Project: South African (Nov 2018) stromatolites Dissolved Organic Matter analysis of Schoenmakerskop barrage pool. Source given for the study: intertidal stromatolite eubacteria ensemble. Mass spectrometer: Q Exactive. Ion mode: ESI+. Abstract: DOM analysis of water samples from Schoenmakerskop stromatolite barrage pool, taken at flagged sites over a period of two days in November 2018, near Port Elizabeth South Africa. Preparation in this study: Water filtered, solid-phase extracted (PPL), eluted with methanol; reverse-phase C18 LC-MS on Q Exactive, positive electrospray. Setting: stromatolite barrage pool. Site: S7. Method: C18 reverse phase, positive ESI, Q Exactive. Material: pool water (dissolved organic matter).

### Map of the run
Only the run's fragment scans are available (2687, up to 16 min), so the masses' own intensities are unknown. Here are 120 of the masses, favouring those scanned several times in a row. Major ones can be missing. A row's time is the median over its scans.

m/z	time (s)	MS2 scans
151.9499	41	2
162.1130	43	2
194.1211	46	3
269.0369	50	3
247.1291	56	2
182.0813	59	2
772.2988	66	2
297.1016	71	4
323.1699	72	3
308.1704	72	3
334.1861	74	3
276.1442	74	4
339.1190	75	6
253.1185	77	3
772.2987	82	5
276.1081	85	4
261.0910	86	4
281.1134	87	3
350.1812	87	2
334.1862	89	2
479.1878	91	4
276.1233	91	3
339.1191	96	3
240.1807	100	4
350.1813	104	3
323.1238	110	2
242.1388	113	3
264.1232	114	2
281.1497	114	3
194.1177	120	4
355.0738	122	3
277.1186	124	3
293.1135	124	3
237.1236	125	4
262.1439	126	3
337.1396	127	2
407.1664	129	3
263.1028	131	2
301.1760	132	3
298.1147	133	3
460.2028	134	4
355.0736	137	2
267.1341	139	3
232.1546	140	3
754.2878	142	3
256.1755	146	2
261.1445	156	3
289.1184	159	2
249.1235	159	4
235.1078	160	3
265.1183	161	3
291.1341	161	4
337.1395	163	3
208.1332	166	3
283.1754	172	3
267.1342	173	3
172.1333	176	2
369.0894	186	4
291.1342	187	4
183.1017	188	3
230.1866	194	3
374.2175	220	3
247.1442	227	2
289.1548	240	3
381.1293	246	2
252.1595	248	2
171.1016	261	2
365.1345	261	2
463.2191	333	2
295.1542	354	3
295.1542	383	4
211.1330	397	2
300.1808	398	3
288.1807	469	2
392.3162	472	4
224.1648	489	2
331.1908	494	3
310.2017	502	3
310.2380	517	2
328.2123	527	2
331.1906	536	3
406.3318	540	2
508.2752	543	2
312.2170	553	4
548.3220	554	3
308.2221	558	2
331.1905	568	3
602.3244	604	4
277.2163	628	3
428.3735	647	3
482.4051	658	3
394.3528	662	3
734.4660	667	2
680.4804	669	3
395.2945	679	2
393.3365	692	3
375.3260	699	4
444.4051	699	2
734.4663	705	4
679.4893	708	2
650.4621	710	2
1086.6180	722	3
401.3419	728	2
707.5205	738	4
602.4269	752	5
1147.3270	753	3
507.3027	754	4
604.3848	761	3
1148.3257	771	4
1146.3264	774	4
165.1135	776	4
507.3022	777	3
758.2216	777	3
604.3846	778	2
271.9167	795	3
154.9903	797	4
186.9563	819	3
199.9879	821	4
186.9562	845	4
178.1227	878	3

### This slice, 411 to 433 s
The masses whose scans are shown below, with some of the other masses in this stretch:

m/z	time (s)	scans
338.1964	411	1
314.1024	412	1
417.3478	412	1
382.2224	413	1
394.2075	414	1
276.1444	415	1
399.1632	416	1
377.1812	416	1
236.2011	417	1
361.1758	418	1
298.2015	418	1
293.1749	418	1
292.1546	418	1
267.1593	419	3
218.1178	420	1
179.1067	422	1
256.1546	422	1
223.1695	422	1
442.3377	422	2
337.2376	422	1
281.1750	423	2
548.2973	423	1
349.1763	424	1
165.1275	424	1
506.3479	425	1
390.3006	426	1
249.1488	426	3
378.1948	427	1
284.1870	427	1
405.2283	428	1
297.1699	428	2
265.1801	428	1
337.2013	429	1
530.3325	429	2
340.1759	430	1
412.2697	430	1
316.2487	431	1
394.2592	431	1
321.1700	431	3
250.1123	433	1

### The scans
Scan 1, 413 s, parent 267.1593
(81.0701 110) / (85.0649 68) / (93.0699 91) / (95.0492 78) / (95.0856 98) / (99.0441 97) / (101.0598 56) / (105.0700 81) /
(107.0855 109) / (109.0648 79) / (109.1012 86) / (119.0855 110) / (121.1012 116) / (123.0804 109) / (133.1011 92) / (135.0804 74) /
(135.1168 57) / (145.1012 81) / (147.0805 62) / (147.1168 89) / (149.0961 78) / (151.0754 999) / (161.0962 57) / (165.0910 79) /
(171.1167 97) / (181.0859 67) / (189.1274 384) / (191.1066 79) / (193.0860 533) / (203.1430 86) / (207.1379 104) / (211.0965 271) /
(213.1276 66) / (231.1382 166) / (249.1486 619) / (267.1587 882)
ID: C15H23O4+; most likely C15H22O4 as [M+H]+. No structure assigned.
Assigned peaks: 81.0701 C6H9+; 85.0649 C5H9O+; 93.0699 C7H9+; 95.0492 C6H7O+; 95.0856 C7H11+; 99.0441 C5H7O2+; 101.0598 C5H9O2+; 105.0700 C8H9+; 107.0855 C8H11+; 109.0648 C7H9O+; 109.1012 C8H13+; 119.0855 C9H11+; 135.1168 C10H15+; 147.0805 C10H11O+; 147.1168 C11H15+; 149.0961 C10H13O+; 151.0754 C9H11O2+; 161.0962 C11H13O+; 165.0910 C10H13O2+; 171.1167 C13H15+; 181.0859 C10H13O3+ (loss of C5H10O); 189.1274 C13H17O+ (loss of C2H6O3); 191.1066 C12H15O2+ (loss of C3H8O2); 193.0860 C11H13O3+ (loss of C4H10O); 203.1430 C14H19O+ (loss of CH2O2 + H2O); 207.1379 C13H19O2+ (loss of C2H4O2); 211.0965 C11H15O4+ (loss of C4H8); 213.1276 C15H17O+ (loss of 3 H2O); 231.1382 C15H19O2+ (loss of 2 H2O); 249.1486 C15H21O3+ (loss of H2O); 267.1587 precursor

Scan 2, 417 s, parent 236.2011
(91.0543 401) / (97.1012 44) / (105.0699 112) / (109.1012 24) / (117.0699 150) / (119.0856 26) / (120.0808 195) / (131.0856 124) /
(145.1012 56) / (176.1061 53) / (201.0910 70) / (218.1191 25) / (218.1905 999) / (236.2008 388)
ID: C15H26NO+; most likely C15H25NO as [M+H]+. No structure assigned. Class: Benzene and substituted derivatives.
Assigned peaks: 91.0543 C7H7+; 97.1012 C7H13+; 105.0699 C8H9+; 117.0699 C9H9+; 120.0808 C8H10N+; 218.1905 C15H24N+ (loss of H2O); 236.2008 precursor
Chance of each structure for C15H25NO [M+H]+: 2-amino-1-phenylnonan-3-ol, CCCCCCC(O)C(N)Cc1ccccc1 (0.23); 2-amino-7-methyl-1-phenyloctan-3-ol, CC(C)CCCC(O)C(N)Cc1ccccc1 (0.04); not listed (0.73)

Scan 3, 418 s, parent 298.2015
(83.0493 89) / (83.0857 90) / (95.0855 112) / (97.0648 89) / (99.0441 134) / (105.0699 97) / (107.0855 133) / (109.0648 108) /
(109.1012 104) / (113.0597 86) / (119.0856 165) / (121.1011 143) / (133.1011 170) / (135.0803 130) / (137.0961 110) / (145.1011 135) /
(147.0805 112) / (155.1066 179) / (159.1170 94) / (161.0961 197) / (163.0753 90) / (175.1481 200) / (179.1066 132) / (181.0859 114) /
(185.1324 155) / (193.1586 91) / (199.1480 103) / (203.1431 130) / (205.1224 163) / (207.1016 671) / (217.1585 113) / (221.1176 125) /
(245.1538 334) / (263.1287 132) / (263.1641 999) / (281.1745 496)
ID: C16H28NO4+; most likely C16H24O4 as [M+NH4]+. No structure assigned.
Assigned peaks: 83.0493 C5H7O+; 83.0857 C6H11+; 95.0855 C7H11+; 97.0648 C6H9O+; 99.0441 C5H7O2+; 105.0699 C8H9+; 107.0855 C8H11+; 109.0648 C7H9O+; 109.1012 C8H13+; 113.0597 C6H9O2+; 119.0856 C9H11+; 137.0961 C9H13O+; 147.0805 C10H11O+; 155.1066 C9H15O2+; 159.1170 C12H15+; 161.0961 C11H13O+; 163.0753 C10H11O2+; 175.1481 C13H19+; 179.1066 C11H15O2+; 181.0859 C10H13O3+; 185.1324 C14H17+; 193.1586 C13H21O+; 199.1480 C15H19+; 203.1431 C14H19O+; 205.1224 C13H17O2+; 217.1585 C15H21O+; 221.1176 C13H17O3+; 245.1538 C16H21O2+ (loss of 2 H2O + NH3); 263.1641 C16H23O3+ (loss of H2O + NH3); 281.1745 C16H25O4+ (loss of NH3)

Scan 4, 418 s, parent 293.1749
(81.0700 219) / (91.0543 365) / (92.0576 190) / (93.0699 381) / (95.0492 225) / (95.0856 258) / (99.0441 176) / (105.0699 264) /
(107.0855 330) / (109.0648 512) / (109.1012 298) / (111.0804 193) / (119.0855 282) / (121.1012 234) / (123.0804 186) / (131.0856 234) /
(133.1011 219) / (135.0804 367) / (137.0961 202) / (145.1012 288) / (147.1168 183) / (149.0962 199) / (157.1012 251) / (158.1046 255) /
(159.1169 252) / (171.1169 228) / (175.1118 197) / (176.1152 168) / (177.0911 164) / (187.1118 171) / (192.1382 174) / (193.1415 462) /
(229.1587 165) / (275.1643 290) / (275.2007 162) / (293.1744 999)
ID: The ion is C17H25O4+.
Assigned peaks: 81.0700 C6H9+; 91.0543 C7H7+; 93.0699 C7H9+; 95.0492 C6H7O+; 95.0856 C7H11+; 99.0441 C5H7O2+; 105.0699 C8H9+; 107.0855 C8H11+; 109.0648 C7H9O+; 109.1012 C8H13+; 111.0804 C7H11O+; 119.0855 C9H11+; 131.0856 C10H11+; 137.0961 C9H13O+; 147.1168 C11H15+; 149.0962 C10H13O+; 157.1012 C12H13+; 159.1169 C12H15+; 171.1169 C13H15+; 175.1118 C12H15O+; 177.0911 C11H13O2+; 187.1118 C13H15O+; 229.1587 C16H21O+ (loss of CH2O2 + H2O); 275.1643 C17H23O3+ (loss of H2O); 293.1744 precursor

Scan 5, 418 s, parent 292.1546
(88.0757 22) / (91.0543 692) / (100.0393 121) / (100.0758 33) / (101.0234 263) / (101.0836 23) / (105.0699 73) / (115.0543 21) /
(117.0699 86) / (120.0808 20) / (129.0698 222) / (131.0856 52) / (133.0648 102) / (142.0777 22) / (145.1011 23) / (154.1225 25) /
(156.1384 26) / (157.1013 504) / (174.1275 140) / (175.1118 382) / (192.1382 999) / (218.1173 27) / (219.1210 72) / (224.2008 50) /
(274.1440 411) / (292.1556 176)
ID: C16H22NO4+; most likely C16H21NO4 as [M+H]+. No structure assigned.
Assigned peaks: 91.0543 C7H7+; 100.0393 C4H6NO2+; 101.0234 C4H5O3+; 105.0699 C8H9+; 117.0699 C9H9+; 129.0698 C10H9+; 131.0856 C10H11+; 133.0648 C9H9O+; 157.1013 C12H13+; 174.1275 C12H16N+; 175.1118 C12H15O+; 192.1382 C12H18NO+; 274.1440 C16H20NO3+ (loss of H2O); 292.1556 precursor

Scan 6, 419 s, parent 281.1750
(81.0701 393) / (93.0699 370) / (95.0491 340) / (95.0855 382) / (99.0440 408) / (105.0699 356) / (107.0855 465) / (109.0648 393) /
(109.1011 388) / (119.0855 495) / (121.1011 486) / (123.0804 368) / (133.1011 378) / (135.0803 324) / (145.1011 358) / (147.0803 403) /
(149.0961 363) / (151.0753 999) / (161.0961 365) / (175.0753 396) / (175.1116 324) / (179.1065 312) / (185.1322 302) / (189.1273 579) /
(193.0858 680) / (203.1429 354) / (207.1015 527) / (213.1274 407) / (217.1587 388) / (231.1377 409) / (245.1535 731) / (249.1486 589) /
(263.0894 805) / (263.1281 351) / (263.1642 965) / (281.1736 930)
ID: Elutes with scan 3, and together they fit one molecule, C16H24O4, as [M+NH4]+ there and [M+H]+ here. That would make the ion C16H25O4+.
Assigned peaks: 81.0701 C6H9+; 93.0699 C7H9+; 95.0491 C6H7O+; 95.0855 C7H11+; 99.0440 C5H7O2+; 105.0699 C8H9+; 107.0855 C8H11+; 109.0648 C7H9O+; 109.1011 C8H13+; 119.0855 C9H11+; 147.0803 C10H11O+; 149.0961 C10H13O+; 151.0753 C9H11O2+; 161.0961 C11H13O+; 175.1116 C12H15O+; 179.1065 C11H15O2+; 185.1322 C14H17+; 189.1273 C13H17O+ (loss of C3H8O3); 193.0858 C11H13O3+ (loss of C5H12O); 203.1429 C14H19O+ (loss of C2H6O3); 207.1015 C12H15O3+ (loss of C4H10O); 213.1274 C15H17O+; 217.1587 C15H21O+ (loss of CH2O2 + H2O); 231.1377 C15H19O2+; 245.1535 C16H21O2+ (loss of 2 H2O); 249.1486 C15H21O3+ (loss of CH4O); 263.1642 C16H23O3+ (loss of H2O); 281.1736 precursor

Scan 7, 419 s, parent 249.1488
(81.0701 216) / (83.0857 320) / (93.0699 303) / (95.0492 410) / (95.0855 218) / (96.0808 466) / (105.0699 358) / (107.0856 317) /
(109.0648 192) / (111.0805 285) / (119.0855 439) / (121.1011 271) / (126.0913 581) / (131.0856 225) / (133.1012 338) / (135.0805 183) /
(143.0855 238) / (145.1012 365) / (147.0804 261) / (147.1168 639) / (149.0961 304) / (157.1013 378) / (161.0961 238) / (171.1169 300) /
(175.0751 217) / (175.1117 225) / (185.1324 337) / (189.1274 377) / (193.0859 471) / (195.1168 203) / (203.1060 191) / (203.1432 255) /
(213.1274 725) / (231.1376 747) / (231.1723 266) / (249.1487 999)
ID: C15H21O3+; most likely C15H20O3 as [M+H]+. No structure assigned.
Assigned peaks: 81.0701 C6H9+; 83.0857 C6H11+; 93.0699 C7H9+; 95.0492 C6H7O+; 95.0855 C7H11+; 105.0699 C8H9+; 107.0856 C8H11+; 109.0648 C7H9O+; 111.0805 C7H11O+; 119.0855 C9H11+; 131.0856 C10H11+; 143.0855 C11H11+; 147.0804 C10H11O+; 147.1168 C11H15+; 149.0961 C10H13O+; 157.1013 C12H13+ (loss of C3H8O3); 161.0961 C11H13O+ (loss of C4H8O2); 171.1169 C13H15+ (loss of C2H6O3); 175.0751 C11H11O2+ (loss of C4H10O); 175.1117 C12H15O+ (loss of C3H6O2); 185.1324 C14H17+ (loss of CH2O2 + H2O); 189.1274 C13H17O+ (loss of C2H4O2); 193.0859 C11H13O3+ (loss of C4H8); 195.1168 C15H15+ (loss of 3 H2O); 203.1060 C13H15O2+ (loss of C2H6O); 203.1432 C14H19O+ (loss of CH2O2); 213.1274 C15H17O+ (loss of 2 H2O); 231.1376 C15H19O2+ (loss of H2O); 249.1487 precursor
Chance of each structure for C15H20O3 [M+H]+: parthenolide, C=C1C(=O)OC2C1CCC(C)=CCCC1(C)OC21 (0.16); Tamaulipin A, C=C1C(=O)OC2C=C(C)CC(O)C=C(C)CCC12 (0.03); not listed (0.81)

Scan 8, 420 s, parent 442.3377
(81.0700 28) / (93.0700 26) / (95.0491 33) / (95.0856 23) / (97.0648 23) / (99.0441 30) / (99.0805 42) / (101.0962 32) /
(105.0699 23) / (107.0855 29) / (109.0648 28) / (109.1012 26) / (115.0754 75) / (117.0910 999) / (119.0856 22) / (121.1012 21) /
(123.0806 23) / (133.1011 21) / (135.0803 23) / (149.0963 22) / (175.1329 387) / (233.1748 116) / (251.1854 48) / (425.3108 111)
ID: Likely PPG (7), CC(O)COC(C)COC(C)COC(C)COC(C)COC(C)COC(C)CO or a close isomer (C21H44O8, [M+NH4]+). Class: Organooxygen compounds.
Assigned peaks: 99.0805 C6H11O+; 115.0754 C6H11O2+; 117.0910 C6H13O2+; 175.1329 C9H19O3+; 233.1748 C12H25O4+; 251.1854 C12H27O5+; 425.3108 C21H45O8+ (loss of NH3)
Chance of each structure for C21H44O8 [M+NH4]+: PPG (7), CC(O)COC(C)COC(C)COC(C)COC(C)COC(C)COC(C)CO (0.43); OCCCOCCCOCCCOCCCOCCCOCCCOCCCO (0.10); CC(O)COCC(C)OCC(C)OCC(C)OCC(C)OCC(C)OCC(C)O (0.07); not listed (0.40)

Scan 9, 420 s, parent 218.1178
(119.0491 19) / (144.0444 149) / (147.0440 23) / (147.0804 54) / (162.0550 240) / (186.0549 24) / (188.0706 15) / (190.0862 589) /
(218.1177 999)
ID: C13H16NO2+; most likely C13H15NO2 as [M+H]+. No structure assigned.
Assigned peaks: 144.0444 C9H6NO+ (loss of C4H10O); 147.0804 C10H11O+ (loss of C3H5NO); 162.0550 C9H8NO2+ (loss of C4H8); 190.0862 C11H12NO2+ (loss of C2H4); 218.1177 precursor
Chance of each structure for C13H15NO2 [M+H]+: 2,4-diethoxyquinoline, CCOc1cc(OCC)c2ccccc2n1 (0.22); not listed (0.78)

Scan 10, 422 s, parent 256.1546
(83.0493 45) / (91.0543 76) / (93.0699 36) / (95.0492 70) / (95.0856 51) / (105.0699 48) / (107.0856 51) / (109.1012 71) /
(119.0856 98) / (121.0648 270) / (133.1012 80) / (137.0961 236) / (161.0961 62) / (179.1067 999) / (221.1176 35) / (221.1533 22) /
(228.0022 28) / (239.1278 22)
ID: The ion is C13H22NO4+.
Assigned peaks: 83.0493 C5H7O+; 91.0543 C7H7+; 95.0492 C6H7O+; 95.0856 C7H11+; 105.0699 C8H9+; 107.0856 C8H11+; 109.1012 C8H13+; 119.0856 C9H11+; 121.0648 C8H9O+; 137.0961 C9H13O+; 161.0961 C11H13O+; 179.1067 C11H15O2+ (loss of C2H7NO2)

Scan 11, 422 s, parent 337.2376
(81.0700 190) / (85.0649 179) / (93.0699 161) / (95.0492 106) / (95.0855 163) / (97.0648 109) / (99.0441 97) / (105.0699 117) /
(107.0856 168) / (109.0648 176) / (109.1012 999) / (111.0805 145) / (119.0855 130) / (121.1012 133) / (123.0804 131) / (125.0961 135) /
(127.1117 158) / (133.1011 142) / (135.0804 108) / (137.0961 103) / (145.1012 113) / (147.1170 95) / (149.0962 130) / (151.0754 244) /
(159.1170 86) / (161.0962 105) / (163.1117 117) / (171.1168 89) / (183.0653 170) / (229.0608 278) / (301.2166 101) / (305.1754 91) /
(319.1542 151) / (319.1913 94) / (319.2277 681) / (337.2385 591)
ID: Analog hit: FA 18:2;O3 | [M+H-2H2O]+ | delta +44.0262 | +C2H4O. Ion formula C20H33O4+. Treat the relationship as a lead only.
Assigned peaks: 81.0700 C6H9+; 93.0699 C7H9+; 95.0492 C6H7O+; 95.0855 C7H11+; 97.0648 C6H9O+; 99.0441 C5H7O2+; 105.0699 C8H9+; 107.0856 C8H11+; 109.0648 C7H9O+; 109.1012 C8H13+; 111.0805 C7H11O+; 119.0855 C9H11+; 125.0961 C8H13O+; 127.1117 C8H15O+; 137.0961 C9H13O+; 147.1170 C11H15+; 149.0962 C10H13O+; 151.0754 C9H11O2+; 159.1170 C12H15+; 161.0962 C11H13O+; 163.1117 C11H15O+; 171.1168 C13H15+; 301.2166 C20H29O2+ (loss of 2 H2O); 319.2277 C20H31O3+ (loss of H2O); 337.2385 precursor

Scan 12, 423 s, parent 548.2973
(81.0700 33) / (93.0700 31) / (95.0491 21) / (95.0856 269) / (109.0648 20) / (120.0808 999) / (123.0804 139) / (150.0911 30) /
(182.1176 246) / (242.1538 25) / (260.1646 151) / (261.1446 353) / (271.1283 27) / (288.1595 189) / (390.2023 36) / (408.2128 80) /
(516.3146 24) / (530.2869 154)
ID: C28H42N3O8+; most likely C28H41N3O8 as [M+H]+. No structure assigned.
Assigned peaks: 95.0856 C7H11+; 120.0808 C8H10N+; 182.1176 C10H16NO2+; 260.1646 C16H22NO2+; 261.1446 C11H21N2O5+; 288.1595 C17H22NO3+; 408.2128 C20H30N3O6+; 530.2869 C28H40N3O7+ (loss of H2O)

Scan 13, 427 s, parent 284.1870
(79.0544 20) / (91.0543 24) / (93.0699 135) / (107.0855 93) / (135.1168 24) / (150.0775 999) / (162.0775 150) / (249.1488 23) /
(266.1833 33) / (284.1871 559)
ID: C16H22N5+; most likely C16H21N5 as [M+H]+. No structure assigned.
Assigned peaks: 93.0699 C7H9+; 107.0855 C8H11+; 150.0775 C6H8N5+; 162.0775 C7H8N5+; 284.1871 precursor

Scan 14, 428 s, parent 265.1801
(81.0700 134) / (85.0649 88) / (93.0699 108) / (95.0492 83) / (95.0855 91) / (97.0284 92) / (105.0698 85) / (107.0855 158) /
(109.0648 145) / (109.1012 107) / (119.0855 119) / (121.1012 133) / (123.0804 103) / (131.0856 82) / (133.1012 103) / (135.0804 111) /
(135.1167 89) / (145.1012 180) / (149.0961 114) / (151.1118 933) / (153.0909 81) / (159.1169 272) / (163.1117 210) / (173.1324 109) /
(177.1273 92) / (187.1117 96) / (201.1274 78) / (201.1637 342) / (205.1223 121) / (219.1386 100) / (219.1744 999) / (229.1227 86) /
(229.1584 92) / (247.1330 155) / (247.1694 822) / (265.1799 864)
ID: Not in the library, but it fragments like Rupestonic acid (C=C(C(=O)O)C1CCC(C)C2CC(=O)C(C)=C2C1) offset by +16.0313 = +CH4. Formula C16H24O3, [M+H]+. Treat the relationship as a lead only.
Assigned peaks: 81.0700 C6H9+; 85.0649 C5H9O+; 93.0699 C7H9+; 95.0492 C6H7O+; 95.0855 C7H11+; 105.0698 C8H9+; 107.0855 C8H11+; 109.0648 C7H9O+; 109.1012 C8H13+; 119.0855 C9H11+; 131.0856 C10H11+; 135.1167 C10H15+; 151.1118 C10H15O+; 153.0909 C9H13O2+; 159.1169 C12H15+; 163.1117 C11H15O+; 173.1324 C13H17+ (loss of C3H8O3); 177.1273 C12H17O+ (loss of C4H8O2); 187.1117 C13H15O+; 201.1637 C15H21+ (loss of CH2O2 + H2O); 205.1223 C13H17O2+ (loss of C3H8O); 219.1744 C15H23O+ (loss of CH2O2); 229.1584 C16H21O+ (loss of 2 H2O); 247.1694 C16H23O2+ (loss of H2O); 265.1799 precursor

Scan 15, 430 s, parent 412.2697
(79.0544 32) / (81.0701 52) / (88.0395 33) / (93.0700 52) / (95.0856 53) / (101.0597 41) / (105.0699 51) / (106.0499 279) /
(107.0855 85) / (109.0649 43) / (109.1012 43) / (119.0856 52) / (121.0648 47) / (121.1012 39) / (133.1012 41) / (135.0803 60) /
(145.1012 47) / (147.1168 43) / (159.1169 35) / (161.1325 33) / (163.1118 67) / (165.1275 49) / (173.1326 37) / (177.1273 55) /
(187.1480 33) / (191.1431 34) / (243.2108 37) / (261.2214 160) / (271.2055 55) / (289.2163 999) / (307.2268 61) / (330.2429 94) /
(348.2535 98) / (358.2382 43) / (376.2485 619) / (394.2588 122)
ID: C22H38NO6+; most likely C22H37NO6 as [M+H]+. No structure assigned.
Assigned peaks: 81.0701 C6H9+; 93.0700 C7H9+; 95.0856 C7H11+; 101.0597 C5H9O2+; 105.0699 C8H9+; 106.0499 C3H8NO3+; 107.0855 C8H11+; 109.0649 C7H9O+; 109.1012 C8H13+; 119.0856 C9H11+; 121.0648 C8H9O+; 147.1168 C11H15+; 163.1118 C11H15O+; 165.1275 C11H17O+; 177.1273 C12H17O+; 261.2214 C18H29O+; 271.2055 C19H27O+; 289.2163 C19H29O2+; 307.2268 C19H31O3+; 330.2429 C21H32NO2+; 348.2535 C21H34NO3+ (loss of CH2O2 + H2O); 358.2382 C22H32NO3+ (loss of 3 H2O); 376.2485 C22H34NO4+ (loss of 2 H2O); 394.2588 C22H36NO5+ (loss of H2O)

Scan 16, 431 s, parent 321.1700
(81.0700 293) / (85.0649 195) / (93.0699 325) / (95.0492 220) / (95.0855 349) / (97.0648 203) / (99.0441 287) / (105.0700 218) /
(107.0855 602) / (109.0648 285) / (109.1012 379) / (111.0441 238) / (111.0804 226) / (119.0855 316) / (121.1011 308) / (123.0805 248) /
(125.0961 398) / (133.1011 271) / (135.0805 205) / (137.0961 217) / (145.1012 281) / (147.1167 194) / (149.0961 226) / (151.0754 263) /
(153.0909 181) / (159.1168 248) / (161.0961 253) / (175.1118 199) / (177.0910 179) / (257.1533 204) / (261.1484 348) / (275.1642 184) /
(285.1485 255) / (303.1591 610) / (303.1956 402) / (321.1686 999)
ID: Best ion formula, uncertain: C18H25O5+.
Assigned peaks: 81.0700 C6H9+; 85.0649 C5H9O+; 93.0699 C7H9+; 95.0492 C6H7O+; 95.0855 C7H11+; 97.0648 C6H9O+; 99.0441 C5H7O2+; 105.0700 C8H9+; 107.0855 C8H11+; 109.0648 C7H9O+; 109.1012 C8H13+; 111.0441 C6H7O2+; 111.0804 C7H11O+; 119.0855 C9H11+; 125.0961 C8H13O+; 137.0961 C9H13O+; 147.1167 C11H15+; 149.0961 C10H13O+; 151.0754 C9H11O2+; 153.0909 C9H13O2+; 159.1168 C12H15+; 161.0961 C11H13O+; 175.1118 C12H15O+; 177.0910 C11H13O2+; 257.1533 C17H21O2+ (loss of CH2O2 + H2O); 261.1484 C16H21O3+ (loss of C2H4O2); 275.1642 C17H23O3+ (loss of CH2O2); 285.1485 C18H21O3+ (loss of 2 H2O); 303.1591 C18H23O4+ (loss of H2O); 321.1686 precursor

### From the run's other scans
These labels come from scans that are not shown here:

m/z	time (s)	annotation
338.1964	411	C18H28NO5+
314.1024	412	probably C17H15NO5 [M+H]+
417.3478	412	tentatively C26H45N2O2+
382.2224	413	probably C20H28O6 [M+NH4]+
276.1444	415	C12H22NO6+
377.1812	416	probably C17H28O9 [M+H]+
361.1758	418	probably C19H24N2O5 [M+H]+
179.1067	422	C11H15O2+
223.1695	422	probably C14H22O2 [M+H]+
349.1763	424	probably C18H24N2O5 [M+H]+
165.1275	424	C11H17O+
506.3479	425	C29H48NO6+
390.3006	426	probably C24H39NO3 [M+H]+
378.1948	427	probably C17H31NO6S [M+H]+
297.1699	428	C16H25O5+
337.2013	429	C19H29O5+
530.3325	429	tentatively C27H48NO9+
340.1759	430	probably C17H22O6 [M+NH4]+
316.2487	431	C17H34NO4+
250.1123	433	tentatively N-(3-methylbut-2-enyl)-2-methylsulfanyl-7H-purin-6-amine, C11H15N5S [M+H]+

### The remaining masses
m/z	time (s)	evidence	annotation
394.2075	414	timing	probably [M+NH4]+ of the molecule that gives 377.1812 (C17H28O9)
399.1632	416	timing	probably [M+Na]+ of the molecule that gives 377.1812 (C17H28O9)
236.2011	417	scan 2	probably C15H25NO [M+H]+
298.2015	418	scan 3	probably C16H24O4 [M+NH4]+
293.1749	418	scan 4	C17H25O4+
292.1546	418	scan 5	probably C16H21NO4 [M+H]+
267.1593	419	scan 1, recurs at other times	probably C15H22O4 [M+H]+ (perhaps background, or a peak's tail)
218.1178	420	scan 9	probably C13H15NO2 [M+H]+
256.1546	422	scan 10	C13H22NO4+
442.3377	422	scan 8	likely PPG (7) or an isomer, C21H44O8 [M+NH4]+, usually a lab contaminant
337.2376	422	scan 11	C20H33O4+
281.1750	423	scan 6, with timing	probably [M+H]+ of the molecule that gives 298.2015 (C16H24O4)
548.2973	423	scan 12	probably C28H41N3O8 [M+H]+
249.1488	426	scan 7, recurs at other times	probably C15H20O3 [M+H]+ (perhaps background, or a peak's tail)
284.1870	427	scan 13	probably C16H21N5 [M+H]+
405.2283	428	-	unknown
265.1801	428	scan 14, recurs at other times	probably C16H24O3 [M+H]+ (perhaps background, or a peak's tail)
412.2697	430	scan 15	probably C22H37NO6 [M+H]+
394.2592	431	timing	probably [M+H-H2O]+ of the molecule that gives 412.2697 (C22H37NO6)
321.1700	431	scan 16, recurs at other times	tentatively C18H25O5+ (perhaps background, or a peak's tail)

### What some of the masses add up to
- At 416 s, 3 masses probably come from one molecule, C17H28O9: 377.1812 [M+H]+, 399.1632 [M+Na]+ and 394.2075 [M+NH4]+.
- At 418 s, 2 masses probably come from one molecule, C16H24O4: 298.2015 [M+NH4]+ and 281.1750 [M+H]+.
- At 430 s, 2 masses probably come from one molecule, C22H37NO6: 412.2697 [M+H]+ and 394.2592 [M+H-H2O]+.